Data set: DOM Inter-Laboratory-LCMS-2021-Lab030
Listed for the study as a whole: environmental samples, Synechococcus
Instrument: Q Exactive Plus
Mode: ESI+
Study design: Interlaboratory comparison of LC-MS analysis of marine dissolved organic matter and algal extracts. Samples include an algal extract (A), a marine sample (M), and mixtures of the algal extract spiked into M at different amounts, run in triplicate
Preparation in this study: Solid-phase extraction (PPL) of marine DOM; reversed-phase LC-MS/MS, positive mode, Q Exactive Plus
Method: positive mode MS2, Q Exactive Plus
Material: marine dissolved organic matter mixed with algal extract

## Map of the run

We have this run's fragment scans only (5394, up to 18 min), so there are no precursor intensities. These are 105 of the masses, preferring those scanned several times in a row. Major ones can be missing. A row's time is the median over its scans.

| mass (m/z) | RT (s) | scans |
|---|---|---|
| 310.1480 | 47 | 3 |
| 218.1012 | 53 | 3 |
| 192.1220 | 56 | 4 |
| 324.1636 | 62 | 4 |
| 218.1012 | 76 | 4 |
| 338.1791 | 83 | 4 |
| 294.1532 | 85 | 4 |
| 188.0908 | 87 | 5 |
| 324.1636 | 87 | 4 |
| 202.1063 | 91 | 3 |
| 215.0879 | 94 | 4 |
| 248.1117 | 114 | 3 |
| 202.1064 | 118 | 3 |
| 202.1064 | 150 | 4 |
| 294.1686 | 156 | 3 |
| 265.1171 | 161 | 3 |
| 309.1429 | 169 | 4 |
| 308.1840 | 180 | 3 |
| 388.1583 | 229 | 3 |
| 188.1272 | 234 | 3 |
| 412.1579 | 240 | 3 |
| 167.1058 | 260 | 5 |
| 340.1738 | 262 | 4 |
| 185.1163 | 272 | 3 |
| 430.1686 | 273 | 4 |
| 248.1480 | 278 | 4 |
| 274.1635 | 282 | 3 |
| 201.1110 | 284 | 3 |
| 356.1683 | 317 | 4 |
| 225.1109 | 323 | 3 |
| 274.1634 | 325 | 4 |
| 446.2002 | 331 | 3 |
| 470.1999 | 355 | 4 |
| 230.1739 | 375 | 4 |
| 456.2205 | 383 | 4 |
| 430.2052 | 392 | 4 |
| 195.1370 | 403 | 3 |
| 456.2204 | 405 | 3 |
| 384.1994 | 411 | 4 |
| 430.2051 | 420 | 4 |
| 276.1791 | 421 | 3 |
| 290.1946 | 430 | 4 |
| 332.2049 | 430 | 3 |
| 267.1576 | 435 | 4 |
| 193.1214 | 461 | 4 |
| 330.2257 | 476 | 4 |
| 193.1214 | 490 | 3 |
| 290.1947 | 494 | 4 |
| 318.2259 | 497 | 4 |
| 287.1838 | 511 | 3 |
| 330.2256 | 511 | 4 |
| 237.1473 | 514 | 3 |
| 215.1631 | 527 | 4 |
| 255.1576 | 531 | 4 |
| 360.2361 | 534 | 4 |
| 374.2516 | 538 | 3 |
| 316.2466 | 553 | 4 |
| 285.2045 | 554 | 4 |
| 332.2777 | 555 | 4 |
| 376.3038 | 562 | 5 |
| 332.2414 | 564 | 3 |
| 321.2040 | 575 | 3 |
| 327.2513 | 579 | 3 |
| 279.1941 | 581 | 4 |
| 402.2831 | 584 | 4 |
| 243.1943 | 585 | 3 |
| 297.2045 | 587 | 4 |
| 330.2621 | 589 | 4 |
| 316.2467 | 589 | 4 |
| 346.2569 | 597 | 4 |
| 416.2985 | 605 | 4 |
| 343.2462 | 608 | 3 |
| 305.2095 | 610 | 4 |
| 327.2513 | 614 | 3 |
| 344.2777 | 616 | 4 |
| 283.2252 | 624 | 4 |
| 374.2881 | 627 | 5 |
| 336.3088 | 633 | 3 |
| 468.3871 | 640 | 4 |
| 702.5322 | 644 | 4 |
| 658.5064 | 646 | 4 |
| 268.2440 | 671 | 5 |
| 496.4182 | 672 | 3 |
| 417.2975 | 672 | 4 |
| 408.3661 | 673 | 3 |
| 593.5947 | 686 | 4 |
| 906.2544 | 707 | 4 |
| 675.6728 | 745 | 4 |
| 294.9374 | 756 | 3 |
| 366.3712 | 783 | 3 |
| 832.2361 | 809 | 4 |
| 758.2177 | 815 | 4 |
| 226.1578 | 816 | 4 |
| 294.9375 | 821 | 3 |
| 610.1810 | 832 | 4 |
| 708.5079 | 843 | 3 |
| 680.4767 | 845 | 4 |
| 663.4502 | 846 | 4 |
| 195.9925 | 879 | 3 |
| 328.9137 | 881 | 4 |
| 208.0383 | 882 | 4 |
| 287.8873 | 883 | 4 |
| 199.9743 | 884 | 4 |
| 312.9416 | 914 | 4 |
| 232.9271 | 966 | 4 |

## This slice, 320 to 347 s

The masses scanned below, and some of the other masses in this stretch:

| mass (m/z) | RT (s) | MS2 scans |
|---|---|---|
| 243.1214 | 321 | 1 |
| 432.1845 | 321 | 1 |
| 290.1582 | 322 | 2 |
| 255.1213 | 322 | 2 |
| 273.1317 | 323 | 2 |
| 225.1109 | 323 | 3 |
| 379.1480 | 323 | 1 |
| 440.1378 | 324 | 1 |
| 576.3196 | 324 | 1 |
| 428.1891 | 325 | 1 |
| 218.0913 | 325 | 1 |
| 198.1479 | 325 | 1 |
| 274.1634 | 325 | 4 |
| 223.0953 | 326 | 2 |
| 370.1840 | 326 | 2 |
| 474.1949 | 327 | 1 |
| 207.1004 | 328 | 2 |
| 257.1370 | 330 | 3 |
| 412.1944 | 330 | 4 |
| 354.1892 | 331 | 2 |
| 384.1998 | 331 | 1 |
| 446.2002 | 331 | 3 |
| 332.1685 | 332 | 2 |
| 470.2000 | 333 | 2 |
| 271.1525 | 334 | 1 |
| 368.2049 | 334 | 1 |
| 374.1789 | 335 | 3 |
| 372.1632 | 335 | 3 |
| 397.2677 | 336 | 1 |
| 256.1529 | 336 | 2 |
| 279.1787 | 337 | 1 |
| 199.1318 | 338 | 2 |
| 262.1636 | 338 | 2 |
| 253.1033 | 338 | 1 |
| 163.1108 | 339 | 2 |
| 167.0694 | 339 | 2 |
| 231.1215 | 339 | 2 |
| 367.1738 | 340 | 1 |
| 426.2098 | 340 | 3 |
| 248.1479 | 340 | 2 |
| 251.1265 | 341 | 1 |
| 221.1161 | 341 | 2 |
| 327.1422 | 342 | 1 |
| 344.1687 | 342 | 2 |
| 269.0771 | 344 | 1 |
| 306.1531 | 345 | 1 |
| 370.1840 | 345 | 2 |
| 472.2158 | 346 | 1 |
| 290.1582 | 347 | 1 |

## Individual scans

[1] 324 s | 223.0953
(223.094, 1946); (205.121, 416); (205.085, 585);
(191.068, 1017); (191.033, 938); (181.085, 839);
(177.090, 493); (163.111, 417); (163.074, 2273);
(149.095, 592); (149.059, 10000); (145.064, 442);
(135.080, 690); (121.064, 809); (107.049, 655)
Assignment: Composition C12H15O4+; not identified further.
Fragment ions:
- 107.049: C7H7O+
- 121.064: C8H9O+
- 135.080: C9H11O+ loss of C3H4O3
- 145.064: C10H9O+ loss of C2H6O3
- 149.059: C9H9O2+ loss of C3H6O2
- 149.095: C10H13O+ loss of C2H2O3
- 163.074: C10H11O2+ loss of C2H4O2
- 177.090: C11H13O2+ loss of CH2O2
- 181.085: C10H13O3+ loss of C2H2O
- 205.085: C12H13O3+ loss of H2O
- 223.094: C12H15O4+ (precursor)

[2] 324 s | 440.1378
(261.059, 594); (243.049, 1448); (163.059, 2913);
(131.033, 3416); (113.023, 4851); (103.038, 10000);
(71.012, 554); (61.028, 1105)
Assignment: Composition C16H26NO13+; not identified further.
Fragment ions:
- 61.028: C2H5O2+
- 71.012: C3H3O2+
- 103.038: C4H7O3+
- 113.023: C5H5O3+
- 131.033: C5H7O4+
- 163.059: C6H11O5+
- 243.049: C10H11O7+
- 261.059: C10H13O8+

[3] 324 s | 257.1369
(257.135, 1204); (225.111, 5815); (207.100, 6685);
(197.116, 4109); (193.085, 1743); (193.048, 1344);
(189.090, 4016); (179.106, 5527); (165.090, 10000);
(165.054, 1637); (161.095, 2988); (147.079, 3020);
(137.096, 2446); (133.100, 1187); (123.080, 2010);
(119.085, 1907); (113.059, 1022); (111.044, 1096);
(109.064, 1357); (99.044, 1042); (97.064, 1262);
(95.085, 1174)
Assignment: Likely formula C13H20O5 ([M+H]+, ion C13H21O5+).
Fragment ions:
- 95.085: C7H11+
- 97.064: C6H9O+
- 99.044: C5H7O2+
- 109.064: C7H9O+
- 111.044: C6H7O2+
- 113.059: C6H9O2+
- 119.085: C9H11+
- 123.080: C8H11O+
- 133.100: C10H13+
- 137.096: C9H13O+
- 147.079: C10H11O+
- 161.095: C11H13O+
- 165.090: C10H13O2+ loss of C3H8O3
- 179.106: C11H15O2+ loss of C2H6O3
- 189.090: C12H13O2+
- 193.085: C11H13O3+
- 197.116: C11H17O3+ loss of C2H4O2
- 207.100: C12H15O3+
- 225.111: C12H17O4+ loss of CH4O
- 257.135: C13H21O5+ (precursor)

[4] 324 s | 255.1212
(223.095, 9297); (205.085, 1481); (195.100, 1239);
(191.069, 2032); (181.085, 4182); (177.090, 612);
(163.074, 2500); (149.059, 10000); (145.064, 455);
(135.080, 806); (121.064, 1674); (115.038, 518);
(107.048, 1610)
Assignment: Level 3: related to the [M+H]+ ion of a known compound, COC(=O)CC(CC(=O)OC)c1ccc(OC)c(OC)c1, with -C2H2O (-42.0106 Da). Formula C13H18O5, [M+H]+. The link is tentative.
Fragment ions:
- 121.064: C8H9O+
- 135.080: C9H11O+
- 149.059: C9H9O2+
- 163.074: C10H11O2+ loss of C3H8O3
- 177.090: C11H13O2+ loss of C2H6O3
- 181.085: C10H13O3+ loss of C3H6O2
- 191.069: C11H11O3+
- 195.100: C11H15O3+ loss of C2H4O2
- 205.085: C12H13O3+
- 223.095: C12H15O4+ loss of CH4O

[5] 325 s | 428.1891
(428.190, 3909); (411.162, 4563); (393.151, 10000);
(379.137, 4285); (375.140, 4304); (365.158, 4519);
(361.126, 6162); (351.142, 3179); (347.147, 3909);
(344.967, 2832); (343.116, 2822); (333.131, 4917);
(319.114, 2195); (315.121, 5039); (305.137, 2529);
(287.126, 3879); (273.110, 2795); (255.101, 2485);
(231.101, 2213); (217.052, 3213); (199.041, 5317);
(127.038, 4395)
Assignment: Composition C20H30NO9+; not identified further.
Fragment ions:
- 127.038: C6H7O3+
- 287.126: C17H19O4+
- 305.137: C17H21O5+
- 315.121: C18H19O5+
- 333.131: C18H21O6+
- 343.116: C19H19O6+
- 347.147: C19H23O6+
- 351.142: C18H23O7+ loss of C2H7NO2
- 361.126: C19H21O7+
- 365.158: C19H25O7+ loss of CH5NO2
- 379.137: C19H23O8+
- 393.151: C20H25O8+ loss of H2O + NH3
- 411.162: C20H27O9+ loss of NH3
- 428.190: C20H30NO9+ (precursor)

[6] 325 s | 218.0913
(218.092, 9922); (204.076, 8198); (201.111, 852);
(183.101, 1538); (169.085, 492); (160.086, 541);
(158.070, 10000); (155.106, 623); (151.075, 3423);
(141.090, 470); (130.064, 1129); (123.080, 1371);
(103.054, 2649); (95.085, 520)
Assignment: Likely formula C11H11N3O2 ([M+H]+, ion C11H12N3O2+).
Fragment ions:
- 103.054: C8H7+
- 123.080: C8H11O+ loss of C3HN3O
- 130.064: C9H8N+ loss of C2H4N2O2
- 151.075: C9H11O2+ loss of C2HN3
- 158.070: C9H8N3+ loss of C2H4O2
- 160.086: C9H10N3+ loss of C2H2O2
- 204.076: C10H10N3O2+ loss of CH2
- 218.092: C11H12N3O2+ (precursor)

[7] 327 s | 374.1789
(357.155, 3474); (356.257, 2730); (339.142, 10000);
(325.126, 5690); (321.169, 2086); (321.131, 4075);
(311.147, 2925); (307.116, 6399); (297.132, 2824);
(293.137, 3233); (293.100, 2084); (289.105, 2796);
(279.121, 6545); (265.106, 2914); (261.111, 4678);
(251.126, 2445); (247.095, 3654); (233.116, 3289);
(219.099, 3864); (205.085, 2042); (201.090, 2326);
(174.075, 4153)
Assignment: Composition C17H28NO8+; not identified further.
Fragment ions:
- 174.075: C7H12NO4+
- 201.090: C13H13O2+
- 205.085: C12H13O3+
- 233.116: C14H17O3+
- 247.095: C14H15O4+
- 251.126: C14H19O4+
- 261.111: C15H17O4+
- 265.106: C14H17O5+
- 279.121: C15H19O5+
- 289.105: C16H17O5+
- 293.100: C15H17O6+
- 293.137: C16H21O5+
- 297.132: C15H21O6+ loss of C2H7NO2
- 307.116: C16H19O6+
- 311.147: C16H23O6+ loss of CH5NO2
- 321.131: C17H21O6+ loss of 2 H2O + NH3
- 325.126: C16H21O7+
- 339.142: C17H23O7+ loss of H2O + NH3

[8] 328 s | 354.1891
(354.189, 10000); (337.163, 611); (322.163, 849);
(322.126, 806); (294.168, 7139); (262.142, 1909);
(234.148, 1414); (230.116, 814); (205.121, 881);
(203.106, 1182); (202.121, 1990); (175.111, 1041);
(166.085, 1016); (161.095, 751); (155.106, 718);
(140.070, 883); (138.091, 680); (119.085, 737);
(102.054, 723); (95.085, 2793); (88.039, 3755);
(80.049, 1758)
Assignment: Composition C18H28NO6+; not identified further.
Fragment ions:
- 80.049: C5H6N+
- 88.039: C3H6NO2+
- 95.085: C7H11+
- 102.054: C4H8NO2+
- 119.085: C9H11+
- 138.091: C8H12NO+
- 140.070: C7H10NO2+
- 155.106: C9H15O2+
- 161.095: C11H13O+
- 166.085: C9H12NO2+
- 175.111: C12H15O+
- 202.121: C13H16NO+
- 203.106: C13H15O2+
- 205.121: C13H17O2+
- 234.148: C14H20NO2+
- 262.142: C15H20NO3+ loss of C3H8O3
- 294.168: C16H24NO4+ loss of C2H4O2
- 322.163: C17H24NO5+ loss of CH4O
- 337.163: C18H25O6+ loss of NH3
- 354.189: C18H28NO6+ (precursor)

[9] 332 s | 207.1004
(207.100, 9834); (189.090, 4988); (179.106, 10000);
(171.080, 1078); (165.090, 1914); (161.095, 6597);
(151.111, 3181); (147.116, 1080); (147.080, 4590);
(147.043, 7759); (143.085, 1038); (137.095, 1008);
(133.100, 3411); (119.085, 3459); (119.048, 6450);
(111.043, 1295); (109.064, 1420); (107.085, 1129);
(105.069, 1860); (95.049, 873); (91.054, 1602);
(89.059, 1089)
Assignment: Composition C12H15O3+; not identified further.
Fragment ions:
- 91.054: C7H7+
- 95.049: C6H7O+
- 105.069: C8H9+
- 107.085: C8H11+
- 109.064: C7H9O+ loss of C5H6O2
- 111.043: C6H7O2+ loss of C6H8O
- 119.048: C8H7O+ loss of C4H8O2
- 119.085: C9H11+ loss of C3H4O3
- 133.100: C10H13+ loss of C2H2O3
- 137.095: C9H13O+ loss of C3H2O2
- 143.085: C11H11+ loss of CH2O2 + H2O
- 147.043: C9H7O2+ loss of C3H8O
- 147.080: C10H11O+ loss of C2H4O2
- 151.111: C10H15O+ loss of C2O2
- 161.095: C11H13O+ loss of CH2O2
- 165.090: C10H13O2+ loss of C2H2O
- 171.080: C12H11O+ loss of 2 H2O
- 179.106: C11H15O2+ loss of CO
- 189.090: C12H13O2+ loss of H2O
- 207.100: C12H15O3+ (precursor)

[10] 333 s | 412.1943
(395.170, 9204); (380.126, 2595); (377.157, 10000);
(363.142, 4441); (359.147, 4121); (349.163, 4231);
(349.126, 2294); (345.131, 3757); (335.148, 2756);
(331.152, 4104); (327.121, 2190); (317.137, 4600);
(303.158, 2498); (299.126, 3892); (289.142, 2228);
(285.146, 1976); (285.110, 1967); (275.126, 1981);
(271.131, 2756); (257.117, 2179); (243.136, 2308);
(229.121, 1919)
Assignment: Likely formula C20H26O8 ([M+NH4]+, ion C20H30NO8+).
Fragment ions:
- 229.121: C15H17O2+
- 243.136: C16H19O2+
- 271.131: C17H19O3+
- 275.126: C16H19O4+
- 285.110: C17H17O4+
- 285.146: C18H21O3+
- 289.142: C17H21O4+
- 299.126: C18H19O4+
- 303.158: C18H23O4+
- 317.137: C18H21O5+
- 327.121: C19H19O5+
- 331.152: C19H23O5+
- 335.148: C18H23O6+ loss of C2H7NO2
- 345.131: C19H21O6+
- 349.126: C18H21O7+
- 349.163: C19H25O6+ loss of CH5NO2
- 359.147: C20H23O6+ loss of 2 H2O + NH3
- 363.142: C19H23O7+
- 377.157: C20H25O7+ loss of H2O + NH3

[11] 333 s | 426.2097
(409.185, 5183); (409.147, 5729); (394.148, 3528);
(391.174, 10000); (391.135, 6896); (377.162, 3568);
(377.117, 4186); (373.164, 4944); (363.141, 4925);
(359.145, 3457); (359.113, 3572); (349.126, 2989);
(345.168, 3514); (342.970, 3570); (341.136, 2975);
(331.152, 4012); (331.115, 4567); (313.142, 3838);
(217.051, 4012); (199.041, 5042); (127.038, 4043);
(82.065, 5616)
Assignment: Composition C21H32NO8+; not identified further.
Fragment ions:
- 127.038: C6H7O3+
- 313.142: C19H21O4+
- 331.115: C18H19O6+
- 331.152: C19H23O5+
- 341.136: C20H21O5+
- 345.168: C20H25O5+
- 349.126: C18H21O7+
- 363.141: C19H23O7+
- 391.174: C21H27O7+ loss of H2O + NH3

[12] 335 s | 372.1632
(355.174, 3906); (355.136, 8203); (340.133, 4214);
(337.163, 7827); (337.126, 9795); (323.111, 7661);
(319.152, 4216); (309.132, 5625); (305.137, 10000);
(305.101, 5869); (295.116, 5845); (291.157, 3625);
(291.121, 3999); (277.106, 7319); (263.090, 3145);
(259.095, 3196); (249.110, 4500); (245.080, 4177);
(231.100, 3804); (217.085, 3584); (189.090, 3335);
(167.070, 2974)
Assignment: Likely formula C17H22O8 ([M+NH4]+, ion C17H26NO8+).
Fragment ions:
- 167.070: C9H11O3+
- 189.090: C12H13O2+
- 231.100: C14H15O3+
- 245.080: C14H13O4+
- 249.110: C14H17O4+
- 259.095: C15H15O4+
- 263.090: C14H15O5+
- 277.106: C15H17O5+
- 291.121: C16H19O5+
- 295.116: C15H19O6+ loss of C2H7NO2
- 305.101: C16H17O6+
- 309.132: C16H21O6+ loss of CH5NO2
- 323.111: C16H19O7+
- 337.126: C17H21O7+ loss of H2O + NH3
- 355.136: C17H23O8+ loss of NH3

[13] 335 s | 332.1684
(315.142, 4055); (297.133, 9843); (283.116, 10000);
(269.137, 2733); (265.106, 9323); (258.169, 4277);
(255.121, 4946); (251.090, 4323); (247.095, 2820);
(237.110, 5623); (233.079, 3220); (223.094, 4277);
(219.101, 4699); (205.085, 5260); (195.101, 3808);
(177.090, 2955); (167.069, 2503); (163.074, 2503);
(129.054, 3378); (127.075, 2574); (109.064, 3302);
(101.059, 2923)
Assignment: Composition C15H26NO7+; not identified further.
Fragment ions:
- 101.059: C5H9O2+
- 109.064: C7H9O+
- 127.075: C7H11O2+
- 129.054: C6H9O3+
- 163.074: C10H11O2+
- 167.069: C9H11O3+
- 177.090: C11H13O2+
- 195.101: C11H15O3+
- 205.085: C12H13O3+
- 219.101: C13H15O3+
- 223.094: C12H15O4+
- 233.079: C13H13O4+
- 237.110: C13H17O4+
- 247.095: C14H15O4+
- 251.090: C13H15O5+
- 255.121: C13H19O5+ loss of C2H7NO2
- 258.169: C13H24NO4+ loss of C2H2O3
- 265.106: C14H17O5+
- 269.137: C14H21O5+ loss of CH5NO2
- 283.116: C14H19O6+
- 297.133: C15H21O6+ loss of H2O + NH3
- 315.142: C15H23O7+ loss of NH3

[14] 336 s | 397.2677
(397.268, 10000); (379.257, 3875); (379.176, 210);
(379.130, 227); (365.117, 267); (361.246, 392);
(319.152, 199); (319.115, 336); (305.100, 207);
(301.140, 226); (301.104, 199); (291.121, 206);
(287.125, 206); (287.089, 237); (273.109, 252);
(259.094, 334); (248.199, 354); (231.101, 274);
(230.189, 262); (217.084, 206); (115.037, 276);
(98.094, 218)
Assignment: Mass differences fit H2O to 379.257, 2 H2O to 361.246. Tentative formulas, best first: C21H37N2O5+ 0.90. The first would be C21H36N2O5 as [M+H]+. Under C21H37N2O5+: assigned ions: 379.257 C21H35N2O4+, 361.246 C21H33N2O3+, 248.199 C16H26NO+, 230.189 C16H24N+, 217.084 C13H13O3+. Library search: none.

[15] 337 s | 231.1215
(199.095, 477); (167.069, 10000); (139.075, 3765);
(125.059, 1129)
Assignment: Likely formula C11H18O5 ([M+H]+, ion C11H19O5+).
Fragment ions:
- 125.059: C7H9O2+
- 139.075: C8H11O2+ loss of C3H8O3
- 167.069: C9H11O3+
- 199.095: C10H15O4+ loss of CH4O

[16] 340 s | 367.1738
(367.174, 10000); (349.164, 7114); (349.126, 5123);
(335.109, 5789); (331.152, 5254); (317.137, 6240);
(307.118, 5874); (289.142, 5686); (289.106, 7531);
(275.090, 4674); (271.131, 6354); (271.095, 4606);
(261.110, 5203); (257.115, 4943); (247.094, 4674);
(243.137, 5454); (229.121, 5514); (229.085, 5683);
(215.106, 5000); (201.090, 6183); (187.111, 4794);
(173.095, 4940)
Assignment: Likely formula C19H26O7 ([M+H]+, ion C19H27O7+).
Fragment ions:
- 173.095: C12H13O+
- 187.111: C13H15O+
- 201.090: C13H13O2+
- 215.106: C14H15O2+
- 229.121: C15H17O2+
- 243.137: C16H19O2+
- 257.115: C16H17O3+
- 261.110: C15H17O4+
- 271.095: C16H15O4+
- 271.131: C17H19O3+
- 289.106: C16H17O5+
- 289.142: C17H21O4+ loss of C2H6O3
- 317.137: C18H21O5+
- 331.152: C19H23O5+ loss of 2 H2O
- 349.164: C19H25O6+ loss of H2O
- 367.174: C19H27O7+ (precursor)

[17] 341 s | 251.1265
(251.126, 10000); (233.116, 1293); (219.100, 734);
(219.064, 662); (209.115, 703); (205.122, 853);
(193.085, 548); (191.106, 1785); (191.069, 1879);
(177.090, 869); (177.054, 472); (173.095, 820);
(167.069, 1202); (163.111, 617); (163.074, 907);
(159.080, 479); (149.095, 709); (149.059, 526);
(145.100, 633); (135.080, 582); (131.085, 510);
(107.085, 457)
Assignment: Composition C14H19O4+; not identified further.
Fragment ions:
- 107.085: C8H11+
- 131.085: C10H11+
- 135.080: C9H11O+
- 145.100: C11H13+
- 149.059: C9H9O2+
- 149.095: C10H13O+
- 159.080: C11H11O+ loss of C3H8O3
- 163.074: C10H11O2+ loss of C4H8O2
- 163.111: C11H15O+ loss of C3H4O3
- 167.069: C9H11O3+ loss of C5H8O
- 173.095: C12H13O+ loss of C2H6O3
- 177.054: C10H9O3+ loss of C4H10O
- 177.090: C11H13O2+ loss of C3H6O2
- 191.069: C11H11O3+ loss of C3H8O
- 191.106: C12H15O2+ loss of C2H4O2
- 193.085: C11H13O3+ loss of C3H6O
- 205.122: C13H17O2+ loss of CH2O2
- 209.115: C12H17O3+ loss of C2H2O
- 219.100: C13H15O3+ loss of CH4O
- 233.116: C14H17O3+ loss of H2O
- 251.126: C14H19O4+ (precursor)

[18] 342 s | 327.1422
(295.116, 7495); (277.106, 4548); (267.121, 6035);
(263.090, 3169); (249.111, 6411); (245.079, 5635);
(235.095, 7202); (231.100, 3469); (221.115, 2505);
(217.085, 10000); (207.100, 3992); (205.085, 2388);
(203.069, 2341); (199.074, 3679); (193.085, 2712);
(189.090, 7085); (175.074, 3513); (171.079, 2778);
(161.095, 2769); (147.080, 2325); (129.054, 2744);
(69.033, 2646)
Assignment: Composition C16H23O7+; not identified further.
Fragment ions:
- 69.033: C4H5O+
- 129.054: C6H9O3+
- 147.080: C10H11O+
- 161.095: C11H13O+
- 171.079: C12H11O+
- 175.074: C11H11O2+
- 189.090: C12H13O2+
- 193.085: C11H13O3+
- 199.074: C13H11O2+
- 205.085: C12H13O3+
- 207.100: C12H15O3+
- 217.085: C13H13O3+
- 231.100: C14H15O3+
- 235.095: C13H15O4+ loss of C3H8O3
- 245.079: C14H13O4+
- 249.111: C14H17O4+ loss of C2H6O3
- 263.090: C14H15O5+
- 267.121: C14H19O5+ loss of C2H4O2
- 277.106: C15H17O5+
- 295.116: C15H19O6+ loss of CH4O

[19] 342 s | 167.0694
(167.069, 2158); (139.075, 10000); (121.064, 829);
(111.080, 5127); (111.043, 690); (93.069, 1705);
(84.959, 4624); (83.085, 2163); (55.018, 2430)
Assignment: Composition C9H11O3+; not identified further.
Fragment ions:
- 55.018: C3H3O+
- 83.085: C6H11+ loss of C3O3
- 93.069: C7H9+ loss of C2H2O3
- 111.043: C6H7O2+ loss of C3H4O
- 111.080: C7H11O+ loss of C2O2
- 121.064: C8H9O+ loss of CH2O2
- 139.075: C8H11O2+ loss of CO
- 167.069: C9H11O3+ (precursor)

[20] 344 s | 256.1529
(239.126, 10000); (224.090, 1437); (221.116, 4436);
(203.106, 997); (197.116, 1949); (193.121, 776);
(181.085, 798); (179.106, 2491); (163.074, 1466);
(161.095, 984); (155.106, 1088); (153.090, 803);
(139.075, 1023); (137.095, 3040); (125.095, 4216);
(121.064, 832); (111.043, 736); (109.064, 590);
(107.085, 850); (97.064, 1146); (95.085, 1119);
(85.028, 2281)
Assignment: Composition C13H22NO4+; not identified further.
Fragment ions:
- 85.028: C4H5O2+
- 95.085: C7H11+
- 97.064: C6H9O+
- 107.085: C8H11+
- 109.064: C7H9O+
- 111.043: C6H7O2+
- 121.064: C8H9O+
- 125.095: C8H13O+
- 137.095: C9H13O+
- 139.075: C8H11O2+
- 153.090: C9H13O2+
- 155.106: C9H15O2+
- 161.095: C11H13O+
- 163.074: C10H11O2+
- 179.106: C11H15O2+ loss of C2H7NO2
- 181.085: C10H13O3+ loss of C3H9NO
- 193.121: C12H17O2+ loss of CH5NO2
- 197.116: C11H17O3+ loss of C2H5NO
- 203.106: C13H15O2+ loss of 2 H2O + NH3
- 221.116: C13H17O3+ loss of H2O + NH3
- 239.126: C13H19O4+ loss of NH3

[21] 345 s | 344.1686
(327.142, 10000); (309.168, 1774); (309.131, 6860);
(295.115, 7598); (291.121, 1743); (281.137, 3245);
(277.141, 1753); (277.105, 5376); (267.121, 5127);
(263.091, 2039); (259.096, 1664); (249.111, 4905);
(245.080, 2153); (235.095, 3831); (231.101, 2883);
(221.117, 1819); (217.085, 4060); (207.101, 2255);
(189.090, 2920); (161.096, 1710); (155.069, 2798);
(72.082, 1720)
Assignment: Composition C16H26NO7+; not identified further.
Fragment ions:
- 155.069: C8H11O3+
- 161.096: C11H13O+
- 189.090: C12H13O2+
- 207.101: C12H15O3+
- 217.085: C13H13O3+
- 221.117: C13H17O3+
- 231.101: C14H15O3+
- 235.095: C13H15O4+
- 245.080: C14H13O4+
- 249.111: C14H17O4+
- 259.096: C15H15O4+
- 263.091: C14H15O5+
- 267.121: C14H19O5+ loss of C2H7NO2
- 277.105: C15H17O5+
- 281.137: C15H21O5+ loss of CH5NO2
- 291.121: C16H19O5+ loss of 2 H2O + NH3
- 295.115: C15H19O6+
- 309.131: C16H21O6+ loss of H2O + NH3
- 327.142: C16H23O7+ loss of NH3

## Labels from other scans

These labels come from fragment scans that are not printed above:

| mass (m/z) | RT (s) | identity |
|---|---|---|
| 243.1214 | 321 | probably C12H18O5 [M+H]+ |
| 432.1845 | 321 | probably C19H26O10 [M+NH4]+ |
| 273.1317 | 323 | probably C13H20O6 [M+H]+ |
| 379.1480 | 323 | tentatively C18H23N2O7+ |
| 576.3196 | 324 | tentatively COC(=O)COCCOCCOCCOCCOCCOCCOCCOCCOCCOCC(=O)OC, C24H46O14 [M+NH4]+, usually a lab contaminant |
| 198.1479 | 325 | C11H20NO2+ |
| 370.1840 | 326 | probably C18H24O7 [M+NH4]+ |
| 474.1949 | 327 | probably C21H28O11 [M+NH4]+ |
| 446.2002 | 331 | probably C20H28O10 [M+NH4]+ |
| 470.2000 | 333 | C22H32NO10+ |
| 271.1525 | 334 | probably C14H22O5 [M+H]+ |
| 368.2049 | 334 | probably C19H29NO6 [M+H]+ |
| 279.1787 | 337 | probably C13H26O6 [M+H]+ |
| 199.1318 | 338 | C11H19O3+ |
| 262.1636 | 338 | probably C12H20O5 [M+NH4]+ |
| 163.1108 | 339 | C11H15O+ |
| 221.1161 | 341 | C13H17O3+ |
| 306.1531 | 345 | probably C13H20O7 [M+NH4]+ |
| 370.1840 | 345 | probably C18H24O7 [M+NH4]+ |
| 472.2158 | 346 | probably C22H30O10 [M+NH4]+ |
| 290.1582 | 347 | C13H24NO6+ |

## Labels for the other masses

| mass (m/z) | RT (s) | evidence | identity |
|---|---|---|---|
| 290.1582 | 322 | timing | probably [M+NH4]+ of the molecule that gives 273.1317 (C13H20O6) |
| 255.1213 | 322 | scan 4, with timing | probably [M+H-H2O]+ of the molecule that gives 273.1317 (C13H20O6) |
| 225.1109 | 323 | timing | probably [M+H-H2O]+ of the molecule that gives 243.1214 (C12H18O5) |
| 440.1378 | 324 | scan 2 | C16H26NO13+ |
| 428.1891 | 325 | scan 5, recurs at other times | C20H30NO9+ (perhaps background, or a peak's tail) |
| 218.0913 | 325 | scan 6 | probably C11H11N3O2 [M+H]+ |
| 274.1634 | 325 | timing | probably [M+NH4]+ of the molecule that gives 257.1370 (C13H20O5) |
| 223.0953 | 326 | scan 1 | C12H15O4+ |
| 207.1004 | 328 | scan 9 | C12H15O3+ |
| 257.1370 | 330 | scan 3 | probably C13H20O5 [M+H]+ |
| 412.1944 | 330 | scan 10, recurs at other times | probably C20H26O8 [M+NH4]+ (perhaps background, or a peak's tail) |
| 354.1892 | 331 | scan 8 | C18H28NO6+ |
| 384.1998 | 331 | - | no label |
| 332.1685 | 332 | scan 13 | C15H26NO7+ |
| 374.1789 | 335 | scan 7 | C17H28NO8+ |
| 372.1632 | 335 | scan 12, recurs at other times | probably C17H22O8 [M+NH4]+ (perhaps background, or a peak's tail) |
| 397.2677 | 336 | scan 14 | no label |
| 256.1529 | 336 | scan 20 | C13H22NO4+ |
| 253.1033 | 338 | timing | probably [M+Na]+ of the molecule that gives 231.1215 (C11H18O5) |
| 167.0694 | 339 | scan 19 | C9H11O3+ |
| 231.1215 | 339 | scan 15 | probably C11H18O5 [M+H]+ |
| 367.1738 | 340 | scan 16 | probably C19H26O7 [M+H]+ |
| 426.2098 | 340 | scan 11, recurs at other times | C21H32NO8+ (perhaps background, or a peak's tail) |
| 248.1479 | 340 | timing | probably [M+NH4]+ of the molecule that gives 231.1215 (C11H18O5) |
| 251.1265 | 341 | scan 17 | C14H19O4+ |
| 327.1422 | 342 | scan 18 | C16H23O7+ |
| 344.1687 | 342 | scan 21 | C16H26NO7+ |
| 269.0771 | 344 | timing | probably [M+K]+ of the molecule that gives 231.1215 (C11H18O5) |

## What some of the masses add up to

- At 321 s, 2 masses probably come from one molecule, C12H18O5: 243.1214 [M+H]+ and 225.1109 [M+H-H2O]+.
- At 323 s, 3 masses probably come from one molecule, C13H20O6: 273.1317 [M+H]+, 290.1582 [M+NH4]+ and 255.1213 [M+H-H2O]+.
- At 330 s, 2 masses probably come from one molecule, C13H20O5: 257.1370 [M+H]+ and 274.1634 [M+NH4]+.
- At 339 s, 4 masses probably come from one molecule, C11H18O5: 231.1215 [M+H]+, 253.1033 [M+Na]+, 248.1479 [M+NH4]+ and 269.0771 [M+K]+.